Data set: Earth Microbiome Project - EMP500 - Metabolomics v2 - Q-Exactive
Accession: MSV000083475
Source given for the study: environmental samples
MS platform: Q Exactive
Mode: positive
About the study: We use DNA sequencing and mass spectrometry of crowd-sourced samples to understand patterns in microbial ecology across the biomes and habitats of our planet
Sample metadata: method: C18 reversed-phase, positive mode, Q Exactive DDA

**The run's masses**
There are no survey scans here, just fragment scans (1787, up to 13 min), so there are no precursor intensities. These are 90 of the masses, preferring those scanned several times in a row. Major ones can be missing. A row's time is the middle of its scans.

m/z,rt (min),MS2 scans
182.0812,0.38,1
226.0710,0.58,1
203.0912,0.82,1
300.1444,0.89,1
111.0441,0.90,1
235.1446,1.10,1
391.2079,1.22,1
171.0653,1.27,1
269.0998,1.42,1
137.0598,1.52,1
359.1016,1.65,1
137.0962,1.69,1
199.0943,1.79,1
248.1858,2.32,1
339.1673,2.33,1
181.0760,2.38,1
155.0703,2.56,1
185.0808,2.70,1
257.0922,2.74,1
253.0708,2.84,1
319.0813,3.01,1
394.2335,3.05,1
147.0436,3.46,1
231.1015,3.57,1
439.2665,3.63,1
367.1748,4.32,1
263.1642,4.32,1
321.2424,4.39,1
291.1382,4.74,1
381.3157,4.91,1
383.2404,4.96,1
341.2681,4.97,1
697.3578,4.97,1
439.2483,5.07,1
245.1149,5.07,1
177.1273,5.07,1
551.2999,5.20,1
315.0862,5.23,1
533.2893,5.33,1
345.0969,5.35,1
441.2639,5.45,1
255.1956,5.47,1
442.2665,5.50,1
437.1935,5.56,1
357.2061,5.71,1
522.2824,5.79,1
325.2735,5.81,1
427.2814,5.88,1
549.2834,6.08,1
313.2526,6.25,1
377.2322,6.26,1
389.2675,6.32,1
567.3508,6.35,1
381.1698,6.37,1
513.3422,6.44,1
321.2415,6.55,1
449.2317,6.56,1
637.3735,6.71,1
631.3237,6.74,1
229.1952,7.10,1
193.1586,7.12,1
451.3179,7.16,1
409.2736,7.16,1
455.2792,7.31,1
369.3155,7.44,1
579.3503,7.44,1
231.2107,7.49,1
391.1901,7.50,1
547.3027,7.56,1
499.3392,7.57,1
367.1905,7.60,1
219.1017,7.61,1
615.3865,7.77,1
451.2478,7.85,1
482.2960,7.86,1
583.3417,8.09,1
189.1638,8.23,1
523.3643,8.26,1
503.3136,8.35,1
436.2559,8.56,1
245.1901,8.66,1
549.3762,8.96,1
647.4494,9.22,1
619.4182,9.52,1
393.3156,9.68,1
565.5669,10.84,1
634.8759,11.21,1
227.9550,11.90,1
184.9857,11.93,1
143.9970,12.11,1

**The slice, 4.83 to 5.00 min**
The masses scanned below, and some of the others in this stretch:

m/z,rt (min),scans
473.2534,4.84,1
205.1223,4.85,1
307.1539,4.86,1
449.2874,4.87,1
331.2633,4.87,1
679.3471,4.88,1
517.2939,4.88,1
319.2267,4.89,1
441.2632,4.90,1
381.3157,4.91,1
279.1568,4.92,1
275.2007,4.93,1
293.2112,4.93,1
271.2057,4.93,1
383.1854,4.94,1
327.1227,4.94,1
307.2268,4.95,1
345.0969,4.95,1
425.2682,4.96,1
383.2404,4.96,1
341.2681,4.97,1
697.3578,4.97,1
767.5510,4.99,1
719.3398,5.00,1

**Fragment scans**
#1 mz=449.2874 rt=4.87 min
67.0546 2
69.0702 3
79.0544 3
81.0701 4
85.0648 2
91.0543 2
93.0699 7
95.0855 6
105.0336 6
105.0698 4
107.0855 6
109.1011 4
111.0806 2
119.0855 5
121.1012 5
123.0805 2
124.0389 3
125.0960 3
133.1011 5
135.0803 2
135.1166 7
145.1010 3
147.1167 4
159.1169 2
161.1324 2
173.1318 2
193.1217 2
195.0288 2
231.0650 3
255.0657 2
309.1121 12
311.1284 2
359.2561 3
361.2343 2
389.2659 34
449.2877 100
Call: Ion formula probably C24H42NaO6+. (p = 0.59).
Assigned peaks: 67.0546 C5H7+; 69.0702 C5H9+; 79.0544 C6H7+; 81.0701 C6H9+; 85.0648 C5H9O+; 91.0543 C7H7+; 93.0699 C7H9+; 95.0855 C7H11+; 105.0336 C7H5O+; 105.0698 C8H9+; 107.0855 C8H11+; 109.1011 C8H13+; 111.0806 C7H11O+; 119.0855 C9H11+; 123.0805 C8H11O+; 125.0960 C8H13O+; 135.0803 C9H11O+; 145.1010 C11H13+; 147.1167 C11H15+; 159.1169 C12H15+; 161.1324 C12H17+; 173.1318 C13H17+; 193.1217 C12H17O2+; 359.2561 C21H36NaO3+; 361.2343 C20H34NaO4+; 389.2659 C22H38NaO4+; 449.2877 C24H42NaO6+ precursor

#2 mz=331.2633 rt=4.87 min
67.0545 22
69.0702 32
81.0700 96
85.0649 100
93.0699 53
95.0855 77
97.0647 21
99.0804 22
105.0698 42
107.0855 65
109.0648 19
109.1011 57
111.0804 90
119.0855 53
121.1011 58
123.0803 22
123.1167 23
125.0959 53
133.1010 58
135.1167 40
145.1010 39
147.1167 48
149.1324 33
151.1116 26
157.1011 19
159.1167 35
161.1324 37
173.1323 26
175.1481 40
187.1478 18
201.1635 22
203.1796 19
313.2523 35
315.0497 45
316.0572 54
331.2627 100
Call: Composition C22H35O2+; not identified further. (p = 1.00).
Assigned peaks: 67.0545 C5H7+; 69.0702 C5H9+; 81.0700 C6H9+; 85.0649 C5H9O+; 93.0699 C7H9+; 95.0855 C7H11+; 97.0647 C6H9O+; 99.0804 C6H11O+; 105.0698 C8H9+; 107.0855 C8H11+; 109.0648 C7H9O+; 109.1011 C8H13+; 111.0804 C7H11O+; 119.0855 C9H11+; 123.0803 C8H11O+; 123.1167 C9H15+; 125.0959 C8H13O+; 145.1010 C11H13+; 147.1167 C11H15+; 149.1324 C11H17+; 151.1116 C10H15O+; 157.1011 C12H13+; 159.1167 C12H15+; 161.1324 C12H17+; 173.1323 C13H17+; 175.1481 C13H19+; 187.1478 C14H19+; 201.1635 C15H21+; 203.1796 C15H23+; 313.2523 C22H33O+; 331.2627 C22H35O2+ precursor

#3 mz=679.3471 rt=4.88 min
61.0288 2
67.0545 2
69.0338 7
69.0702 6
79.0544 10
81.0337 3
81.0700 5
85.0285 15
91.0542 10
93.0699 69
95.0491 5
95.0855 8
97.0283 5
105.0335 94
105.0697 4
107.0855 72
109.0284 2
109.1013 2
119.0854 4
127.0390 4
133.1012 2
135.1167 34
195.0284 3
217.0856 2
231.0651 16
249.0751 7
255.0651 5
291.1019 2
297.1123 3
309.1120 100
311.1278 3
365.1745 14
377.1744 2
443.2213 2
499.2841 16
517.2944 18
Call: Composition C39H51O10+; not identified further. (p = 0.97).
Assigned peaks: 69.0338 C4H5O+; 69.0702 C5H9+; 79.0544 C6H7+; 81.0700 C6H9+; 85.0285 C4H5O2+; 91.0542 C7H7+; 93.0699 C7H9+; 95.0491 C6H7O+; 95.0855 C7H11+; 97.0283 C5H5O2+; 105.0335 C7H5O+; 105.0697 C8H9+; 107.0855 C8H11+; 127.0390 C6H7O3+; 231.0651 C13H11O4+; 249.0751 C13H13O5+; 255.0651 C15H11O4+; 309.1120 C19H17O4+; 365.1745 C23H25O4+; 499.2841 C33H39O4+; 517.2944 C33H41O5+

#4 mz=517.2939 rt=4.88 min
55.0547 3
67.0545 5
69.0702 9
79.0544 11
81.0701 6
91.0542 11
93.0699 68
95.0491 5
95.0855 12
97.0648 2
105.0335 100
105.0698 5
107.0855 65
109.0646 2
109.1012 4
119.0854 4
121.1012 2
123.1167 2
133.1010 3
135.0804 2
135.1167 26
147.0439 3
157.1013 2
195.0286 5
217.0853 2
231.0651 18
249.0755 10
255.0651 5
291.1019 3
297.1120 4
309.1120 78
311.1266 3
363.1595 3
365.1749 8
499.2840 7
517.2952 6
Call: Composition C33H41O5+; not identified further. (p = 0.93).
Assigned peaks: 67.0545 C5H7+; 69.0702 C5H9+; 79.0544 C6H7+; 81.0701 C6H9+; 91.0542 C7H7+; 93.0699 C7H9+; 95.0491 C6H7O+; 95.0855 C7H11+; 105.0335 C7H5O+; 105.0698 C8H9+; 107.0855 C8H11+; 119.0854 C9H11+; 195.0286 C9H7O5+; 231.0651 C13H11O4+; 249.0755 C13H13O5+; 255.0651 C15H11O4+; 309.1120 C19H17O4+; 365.1749 C23H25O4+; 499.2840 C33H39O4+; 517.2952 C33H41O5+ precursor

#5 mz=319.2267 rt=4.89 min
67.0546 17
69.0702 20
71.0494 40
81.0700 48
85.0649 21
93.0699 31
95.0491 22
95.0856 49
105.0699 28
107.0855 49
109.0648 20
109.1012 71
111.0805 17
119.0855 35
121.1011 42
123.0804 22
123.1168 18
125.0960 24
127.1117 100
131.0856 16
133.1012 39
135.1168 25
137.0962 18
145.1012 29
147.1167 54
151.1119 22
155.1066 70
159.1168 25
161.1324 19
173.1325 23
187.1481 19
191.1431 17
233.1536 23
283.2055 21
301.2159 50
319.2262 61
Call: Composition C20H31O3+; not identified further. (p = 1.00).
Assigned peaks: 67.0546 C5H7+; 69.0702 C5H9+; 71.0494 C4H7O+; 81.0700 C6H9+; 85.0649 C5H9O+; 93.0699 C7H9+; 95.0491 C6H7O+; 95.0856 C7H11+; 105.0699 C8H9+; 107.0855 C8H11+; 109.0648 C7H9O+; 109.1012 C8H13+; 111.0805 C7H11O+; 119.0855 C9H11+; 123.0804 C8H11O+; 123.1168 C9H15+; 125.0960 C8H13O+; 127.1117 C8H15O+; 131.0856 C10H11+; 137.0962 C9H13O+; 145.1012 C11H13+; 147.1167 C11H15+; 151.1119 C10H15O+; 155.1066 C9H15O2+; 159.1168 C12H15+; 161.1324 C12H17+; 173.1325 C13H17+; 187.1481 C14H19+; 191.1431 C13H19O+; 233.1536 C15H21O2+; 283.2055 C20H27O+; 301.2159 C20H29O2+; 319.2262 C20H31O3+ precursor

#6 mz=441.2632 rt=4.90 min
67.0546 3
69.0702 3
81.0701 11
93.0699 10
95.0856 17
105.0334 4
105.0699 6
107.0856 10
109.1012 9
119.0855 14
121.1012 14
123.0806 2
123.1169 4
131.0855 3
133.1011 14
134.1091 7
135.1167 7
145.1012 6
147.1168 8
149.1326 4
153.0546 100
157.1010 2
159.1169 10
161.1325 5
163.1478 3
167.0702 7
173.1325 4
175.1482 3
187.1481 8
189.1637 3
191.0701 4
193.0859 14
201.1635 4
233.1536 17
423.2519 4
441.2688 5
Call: Composition C27H37O5+; not identified further. (p = 0.99).
Assigned peaks: 81.0701 C6H9+; 93.0699 C7H9+; 95.0856 C7H11+; 105.0699 C8H9+; 107.0856 C8H11+; 109.1012 C8H13+; 119.0855 C9H11+; 123.1169 C9H15+; 145.1012 C11H13+; 147.1168 C11H15+; 149.1326 C11H17+; 153.0546 C8H9O3+; 159.1169 C12H15+; 161.1325 C12H17+; 167.0702 C9H11O3+; 173.1325 C13H17+; 187.1481 C14H19+; 193.0859 C11H13O3+; 201.1635 C15H21+; 233.1536 C15H21O2+; 423.2519 C27H35O4+; 441.2688 C27H37O5+ precursor

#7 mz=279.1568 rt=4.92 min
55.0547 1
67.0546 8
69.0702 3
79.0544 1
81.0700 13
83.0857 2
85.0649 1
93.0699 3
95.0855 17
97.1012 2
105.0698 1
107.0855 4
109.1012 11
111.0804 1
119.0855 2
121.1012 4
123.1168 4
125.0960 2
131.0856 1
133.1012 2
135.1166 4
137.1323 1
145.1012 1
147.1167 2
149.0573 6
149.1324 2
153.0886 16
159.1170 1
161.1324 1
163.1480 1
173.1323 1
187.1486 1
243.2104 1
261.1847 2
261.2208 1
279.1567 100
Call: C14H24NaO4+; most likely C14H24O4 as [M+Na]+. No structure assigned. (p = 0.84).
Assigned peaks: 55.0547 C4H7+; 67.0546 C5H7+; 69.0702 C5H9+; 79.0544 C6H7+; 81.0700 C6H9+; 83.0857 C6H11+; 85.0649 C5H9O+; 93.0699 C7H9+; 95.0855 C7H11+; 97.1012 C7H13+; 105.0698 C8H9+; 107.0855 C8H11+; 109.1012 C8H13+; 111.0804 C7H11O+; 119.0855 C9H11+; 123.1168 C9H15+; 125.0960 C8H13O+; 131.0856 C10H11+; 137.1323 C10H17+; 145.1012 C11H13+; 147.1167 C11H15+; 149.0573 C7H10NaO2+; 149.1324 C11H17+; 153.0886 C7H14NaO2+; 159.1170 C12H15+; 161.1324 C12H17+; 163.1480 C12H19+; 173.1323 C13H17+; 187.1486 C14H19+; 279.1567 C14H24NaO4+ precursor

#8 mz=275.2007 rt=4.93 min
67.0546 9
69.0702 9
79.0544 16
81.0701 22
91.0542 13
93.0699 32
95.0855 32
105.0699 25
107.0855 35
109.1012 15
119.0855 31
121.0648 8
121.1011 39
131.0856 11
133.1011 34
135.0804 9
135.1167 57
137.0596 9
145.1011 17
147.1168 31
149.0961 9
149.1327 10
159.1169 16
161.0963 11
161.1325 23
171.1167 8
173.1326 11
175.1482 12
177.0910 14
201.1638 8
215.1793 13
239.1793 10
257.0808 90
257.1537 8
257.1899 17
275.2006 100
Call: Composition C18H27O2+; not identified further. (p = 1.00).
Assigned peaks: 67.0546 C5H7+; 69.0702 C5H9+; 79.0544 C6H7+; 81.0701 C6H9+; 91.0542 C7H7+; 93.0699 C7H9+; 95.0855 C7H11+; 105.0699 C8H9+; 107.0855 C8H11+; 109.1012 C8H13+; 119.0855 C9H11+; 121.0648 C8H9O+; 131.0856 C10H11+; 135.0804 C9H11O+; 137.0596 C8H9O2+; 145.1011 C11H13+; 147.1168 C11H15+; 149.0961 C10H13O+; 149.1327 C11H17+; 159.1169 C12H15+; 161.0963 C11H13O+; 161.1325 C12H17+; 171.1167 C13H15+; 173.1326 C13H17+; 175.1482 C13H19+; 177.0910 C11H13O2+; 201.1638 C15H21+; 215.1793 C16H23+; 239.1793 C18H23+; 257.1899 C18H25O+; 275.2006 C18H27O2+ precursor

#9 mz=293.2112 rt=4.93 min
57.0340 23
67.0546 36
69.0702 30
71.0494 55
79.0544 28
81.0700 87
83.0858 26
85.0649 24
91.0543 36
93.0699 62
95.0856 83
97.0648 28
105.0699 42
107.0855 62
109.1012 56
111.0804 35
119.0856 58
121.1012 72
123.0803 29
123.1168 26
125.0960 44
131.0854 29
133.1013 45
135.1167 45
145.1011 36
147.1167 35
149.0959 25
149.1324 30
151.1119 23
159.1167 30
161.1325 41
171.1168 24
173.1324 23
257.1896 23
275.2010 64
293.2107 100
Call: Composition C18H29O3+; not identified further. (p = 1.00). Class: Fatty Acyls.
Assigned peaks: 57.0340 C3H5O+; 67.0546 C5H7+; 69.0702 C5H9+; 71.0494 C4H7O+; 79.0544 C6H7+; 81.0700 C6H9+; 83.0858 C6H11+; 85.0649 C5H9O+; 91.0543 C7H7+; 93.0699 C7H9+; 95.0856 C7H11+; 97.0648 C6H9O+; 105.0699 C8H9+; 107.0855 C8H11+; 109.1012 C8H13+; 111.0804 C7H11O+; 119.0856 C9H11+; 123.0803 C8H11O+; 123.1168 C9H15+; 125.0960 C8H13O+; 131.0854 C10H11+; 145.1011 C11H13+; 147.1167 C11H15+; 149.0959 C10H13O+; 149.1324 C11H17+; 151.1119 C10H15O+; 159.1167 C12H15+; 161.1325 C12H17+; 173.1324 C13H17+; 257.1896 C18H25O+; 275.2010 C18H27O2+; 293.2107 C18H29O3+ precursor

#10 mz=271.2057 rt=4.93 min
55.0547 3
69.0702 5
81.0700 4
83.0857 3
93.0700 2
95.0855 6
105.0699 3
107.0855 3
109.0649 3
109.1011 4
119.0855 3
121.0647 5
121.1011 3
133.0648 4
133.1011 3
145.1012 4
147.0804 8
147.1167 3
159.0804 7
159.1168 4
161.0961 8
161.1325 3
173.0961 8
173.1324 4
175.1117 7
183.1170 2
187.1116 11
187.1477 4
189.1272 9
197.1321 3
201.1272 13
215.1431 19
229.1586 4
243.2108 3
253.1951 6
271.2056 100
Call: Composition C19H27O+; not identified further. (p = 1.00).
Assigned peaks: 55.0547 C4H7+; 69.0702 C5H9+; 81.0700 C6H9+; 83.0857 C6H11+; 93.0700 C7H9+; 95.0855 C7H11+; 105.0699 C8H9+; 107.0855 C8H11+; 109.0649 C7H9O+; 109.1011 C8H13+; 119.0855 C9H11+; 121.0647 C8H9O+; 133.0648 C9H9O+; 145.1012 C11H13+; 147.0804 C10H11O+; 147.1167 C11H15+; 159.0804 C11H11O+; 159.1168 C12H15+; 161.0961 C11H13O+; 161.1325 C12H17+; 173.0961 C12H13O+; 173.1324 C13H17+; 175.1117 C12H15O+; 183.1170 C14H15+; 187.1116 C13H15O+; 187.1477 C14H19+; 189.1272 C13H17O+; 197.1321 C15H17+; 201.1272 C14H17O+; 215.1431 C15H19O+; 229.1586 C16H21O+; 243.2108 C18H27+; 253.1951 C19H25+; 271.2056 C19H27O+ precursor

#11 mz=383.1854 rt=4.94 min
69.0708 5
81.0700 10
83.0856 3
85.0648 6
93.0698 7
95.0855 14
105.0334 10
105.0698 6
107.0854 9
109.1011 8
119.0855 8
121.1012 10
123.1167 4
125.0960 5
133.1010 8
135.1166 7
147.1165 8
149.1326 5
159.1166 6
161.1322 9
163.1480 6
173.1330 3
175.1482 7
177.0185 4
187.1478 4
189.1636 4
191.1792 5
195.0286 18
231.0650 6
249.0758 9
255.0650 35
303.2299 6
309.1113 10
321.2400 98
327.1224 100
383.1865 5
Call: C23H27O5+; most likely C23H26O5 as [M+H]+. No structure assigned. (p = 0.88). Class: Benzene and substituted derivatives.
Assigned peaks: 69.0708 C5H9+; 81.0700 C6H9+; 85.0648 C5H9O+; 93.0698 C7H9+; 95.0855 C7H11+; 105.0334 C7H5O+; 105.0698 C8H9+; 107.0854 C8H11+; 109.1011 C8H13+; 119.0855 C9H11+; 123.1167 C9H15+; 125.0960 C8H13O+; 147.1165 C11H15+; 149.1326 C11H17+; 159.1166 C12H15+; 161.1322 C12H17+; 163.1480 C12H19+; 175.1482 C13H19+; 189.1636 C14H21+; 195.0286 C9H7O5+; 231.0650 C13H11O4+; 249.0758 C13H13O5+; 255.0650 C15H11O4+; 309.1113 C19H17O4+; 327.1224 C19H19O5+; 383.1865 C23H27O5+ precursor

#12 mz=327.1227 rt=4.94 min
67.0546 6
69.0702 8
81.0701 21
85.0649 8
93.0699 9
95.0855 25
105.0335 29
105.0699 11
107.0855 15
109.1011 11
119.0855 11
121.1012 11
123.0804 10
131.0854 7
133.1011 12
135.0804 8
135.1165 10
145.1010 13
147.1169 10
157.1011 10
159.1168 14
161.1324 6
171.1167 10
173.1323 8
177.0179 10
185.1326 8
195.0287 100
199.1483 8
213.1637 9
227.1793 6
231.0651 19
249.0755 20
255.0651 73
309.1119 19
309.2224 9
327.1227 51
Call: Composition C19H19O5+; not identified further. May be an in-source fragment. (p = 0.98).
Assigned peaks: 67.0546 C5H7+; 69.0702 C5H9+; 81.0701 C6H9+; 85.0649 C5H9O+; 93.0699 C7H9+; 95.0855 C7H11+; 105.0335 C7H5O+; 105.0699 C8H9+; 107.0855 C8H11+; 109.1011 C8H13+; 119.0855 C9H11+; 123.0804 C8H11O+; 131.0854 C10H11+; 135.0804 C9H11O+; 145.1010 C11H13+; 147.1169 C11H15+; 157.1011 C12H13+; 159.1168 C12H15+; 171.1167 C13H15+; 177.0179 C9H5O4+; 195.0287 C9H7O5+; 231.0651 C13H11O4+; 249.0755 C13H13O5+; 255.0651 C15H11O4+; 309.1119 C19H17O4+; 327.1227 C19H19O5+ precursor

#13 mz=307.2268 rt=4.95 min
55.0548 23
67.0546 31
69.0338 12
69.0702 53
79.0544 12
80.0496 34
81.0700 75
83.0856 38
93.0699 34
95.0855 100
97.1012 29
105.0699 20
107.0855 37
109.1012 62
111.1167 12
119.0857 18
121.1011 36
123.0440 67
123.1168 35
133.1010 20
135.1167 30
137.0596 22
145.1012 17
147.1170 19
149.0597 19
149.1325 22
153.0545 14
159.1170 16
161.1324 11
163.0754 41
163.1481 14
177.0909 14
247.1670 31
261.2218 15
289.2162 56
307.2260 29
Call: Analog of FA 18:3 methyl ester; mass difference +13.9793, +O -H2. So [M+H]+ of C19H30O3. Treat the relationship as a lead only.
Assigned peaks: 55.0548 C4H7+; 67.0546 C5H7+; 69.0338 C4H5O+; 69.0702 C5H9+; 79.0544 C6H7+; 81.0700 C6H9+; 83.0856 C6H11+; 93.0699 C7H9+; 95.0855 C7H11+; 97.1012 C7H13+; 105.0699 C8H9+; 107.0855 C8H11+; 109.1012 C8H13+; 119.0857 C9H11+; 123.1168 C9H15+; 137.0596 C8H9O2+; 145.1012 C11H13+; 147.1170 C11H15+; 149.1325 C11H17+; 159.1170 C12H15+; 161.1324 C12H17+; 163.0754 C10H11O2+; 163.1481 C12H19+; 177.0909 C11H13O2+; 261.2218 C18H29O+; 307.2260 C19H31O3+ precursor

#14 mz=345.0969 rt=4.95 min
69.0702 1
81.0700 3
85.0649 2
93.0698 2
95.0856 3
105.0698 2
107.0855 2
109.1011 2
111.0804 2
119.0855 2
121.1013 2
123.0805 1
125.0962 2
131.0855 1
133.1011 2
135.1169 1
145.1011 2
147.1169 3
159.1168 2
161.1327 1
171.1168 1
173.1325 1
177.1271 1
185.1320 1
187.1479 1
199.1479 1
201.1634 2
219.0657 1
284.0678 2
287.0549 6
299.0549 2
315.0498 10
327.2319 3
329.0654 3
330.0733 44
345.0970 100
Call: Composition C18H17O7+; not identified further. (p = 1.00). Class: Flavonoids.
Assigned peaks: 81.0700 C6H9+; 85.0649 C5H9O+; 93.0698 C7H9+; 95.0856 C7H11+; 105.0698 C8H9+; 107.0855 C8H11+; 111.0804 C7H11O+; 119.0855 C9H11+; 145.1011 C11H13+; 287.0549 C15H11O6+; 299.0549 C16H11O6+; 315.0498 C16H11O7+; 329.0654 C17H13O7+; 330.0733 C17H14O7+•; 345.0970 C18H17O7+ precursor

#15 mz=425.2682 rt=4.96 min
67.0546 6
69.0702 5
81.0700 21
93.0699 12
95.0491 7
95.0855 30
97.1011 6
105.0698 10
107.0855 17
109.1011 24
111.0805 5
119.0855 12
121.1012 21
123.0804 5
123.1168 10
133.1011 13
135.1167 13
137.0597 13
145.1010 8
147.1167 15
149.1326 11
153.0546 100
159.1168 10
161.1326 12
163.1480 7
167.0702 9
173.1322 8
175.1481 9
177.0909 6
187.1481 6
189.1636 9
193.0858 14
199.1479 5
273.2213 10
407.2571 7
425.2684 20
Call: Composition C27H37O4+; not identified further. (p = 0.99). Class: Prenol lipids.
Assigned peaks: 67.0546 C5H7+; 69.0702 C5H9+; 81.0700 C6H9+; 93.0699 C7H9+; 95.0491 C6H7O+; 95.0855 C7H11+; 97.1011 C7H13+; 105.0698 C8H9+; 107.0855 C8H11+; 109.1011 C8H13+; 111.0805 C7H11O+; 119.0855 C9H11+; 123.0804 C8H11O+; 123.1168 C9H15+; 137.0597 C8H9O2+; 145.1010 C11H13+; 147.1167 C11H15+; 149.1326 C11H17+; 153.0546 C8H9O3+; 159.1168 C12H15+; 161.1326 C12H17+; 163.1480 C12H19+; 167.0702 C9H11O3+; 173.1322 C13H17+; 175.1481 C13H19+; 177.0909 C11H13O2+; 187.1481 C14H19+; 189.1636 C14H21+; 193.0858 C11H13O3+; 199.1479 C15H19+; 273.2213 C19H29O+; 407.2571 C27H35O3+; 425.2684 C27H37O4+ precursor

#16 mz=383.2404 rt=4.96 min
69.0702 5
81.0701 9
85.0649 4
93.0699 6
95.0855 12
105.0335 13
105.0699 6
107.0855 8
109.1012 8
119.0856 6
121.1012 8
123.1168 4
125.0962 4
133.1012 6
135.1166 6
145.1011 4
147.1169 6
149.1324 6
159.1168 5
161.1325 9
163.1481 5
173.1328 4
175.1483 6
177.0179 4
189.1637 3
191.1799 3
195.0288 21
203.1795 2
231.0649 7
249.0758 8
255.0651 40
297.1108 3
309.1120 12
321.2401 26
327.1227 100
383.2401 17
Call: By mass alone: 163.1481 C12H19+, 161.1325 C12H17+, 149.1324 C11H17+, 147.1169 C11H15+, 119.0856 C9H11+, 109.1012 C8H13+, 107.0855 C8H11+, 105.0699 C8H9+, 95.0855 C7H11+, 93.0699 C7H9+, 81.0701 C6H9+.

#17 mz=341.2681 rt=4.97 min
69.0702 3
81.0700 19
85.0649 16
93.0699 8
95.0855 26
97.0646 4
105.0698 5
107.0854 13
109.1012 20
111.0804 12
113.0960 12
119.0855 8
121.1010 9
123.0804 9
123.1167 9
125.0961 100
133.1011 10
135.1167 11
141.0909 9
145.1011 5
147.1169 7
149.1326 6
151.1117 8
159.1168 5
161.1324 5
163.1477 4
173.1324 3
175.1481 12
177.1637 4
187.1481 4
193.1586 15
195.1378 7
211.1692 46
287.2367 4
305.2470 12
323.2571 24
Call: Composition C20H37O4+; not identified further. (p = 1.00).
Assigned peaks: 81.0700 C6H9+; 85.0649 C5H9O+; 93.0699 C7H9+; 95.0855 C7H11+; 105.0698 C8H9+; 107.0854 C8H11+; 109.1012 C8H13+; 111.0804 C7H11O+; 113.0960 C7H13O+; 119.0855 C9H11+; 123.0804 C8H11O+; 123.1167 C9H15+; 125.0961 C8H13O+; 141.0909 C8H13O2+; 145.1011 C11H13+; 147.1169 C11H15+; 149.1326 C11H17+; 151.1117 C10H15O+; 159.1168 C12H15+; 161.1324 C12H17+; 175.1481 C13H19+; 187.1481 C14H19+; 193.1586 C13H21O+; 195.1378 C12H19O2+; 211.1692 C13H23O2+; 305.2470 C20H33O2+; 323.2571 C20H35O3+

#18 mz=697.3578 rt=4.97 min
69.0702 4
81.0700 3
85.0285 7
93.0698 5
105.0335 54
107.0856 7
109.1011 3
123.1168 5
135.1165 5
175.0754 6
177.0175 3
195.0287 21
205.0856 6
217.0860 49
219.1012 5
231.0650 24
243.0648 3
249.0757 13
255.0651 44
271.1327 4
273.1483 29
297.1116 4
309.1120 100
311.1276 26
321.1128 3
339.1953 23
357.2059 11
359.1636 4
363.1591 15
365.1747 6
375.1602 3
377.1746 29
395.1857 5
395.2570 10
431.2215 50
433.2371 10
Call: Ion formula probably C39H53O11+. (p = 0.72).
Assigned peaks: 85.0285 C4H5O2+; 93.0698 C7H9+; 105.0335 C7H5O+; 107.0856 C8H11+; 123.1168 C9H15+; 175.0754 C11H11O2+; 195.0287 C9H7O5+; 205.0856 C12H13O3+; 217.0860 C13H13O3+; 219.1012 C13H15O3+; 231.0650 C13H11O4+; 249.0757 C13H13O5+; 255.0651 C15H11O4+; 271.1327 C17H19O3+; 273.1483 C17H21O3+; 309.1120 C19H17O4+; 311.1276 C19H19O4+; 339.1953 C22H27O3+; 357.2059 C22H29O4+; 359.1636 C24H23O3+; 363.1591 C23H23O4+; 365.1747 C23H25O4+; 377.1746 C24H25O4+; 395.1857 C24H27O5+; 395.2570 C26H35O3+; 431.2215 C28H31O4+; 433.2371 C28H33O4+

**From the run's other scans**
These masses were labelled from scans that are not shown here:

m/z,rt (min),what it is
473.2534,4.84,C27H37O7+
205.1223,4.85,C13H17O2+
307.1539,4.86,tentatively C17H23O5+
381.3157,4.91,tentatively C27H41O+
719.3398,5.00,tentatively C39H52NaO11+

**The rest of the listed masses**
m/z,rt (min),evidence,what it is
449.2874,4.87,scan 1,tentatively C24H42NaO6+
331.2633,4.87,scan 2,C22H35O2+
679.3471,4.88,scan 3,C39H51O10+
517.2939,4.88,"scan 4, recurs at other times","C33H41O5+ (perhaps background, or a peak's tail)"
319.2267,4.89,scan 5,C20H31O3+
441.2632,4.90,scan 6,C27H37O5+
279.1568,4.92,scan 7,probably C14H24O4 [M+Na]+
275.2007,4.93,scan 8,C18H27O2+
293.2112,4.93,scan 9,C18H29O3+
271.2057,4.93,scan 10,C19H27O+
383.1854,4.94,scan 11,probably C23H26O5 [M+H]+
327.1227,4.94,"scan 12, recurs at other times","C19H19O5+ (perhaps background, or a peak's tail)"
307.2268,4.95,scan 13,probably C19H30O3 [M+H]+
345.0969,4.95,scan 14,C18H17O7+
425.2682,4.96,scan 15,C27H37O4+
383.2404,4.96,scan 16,unlabelled
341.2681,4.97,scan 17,C20H37O4+
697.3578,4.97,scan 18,tentatively C39H53O11+
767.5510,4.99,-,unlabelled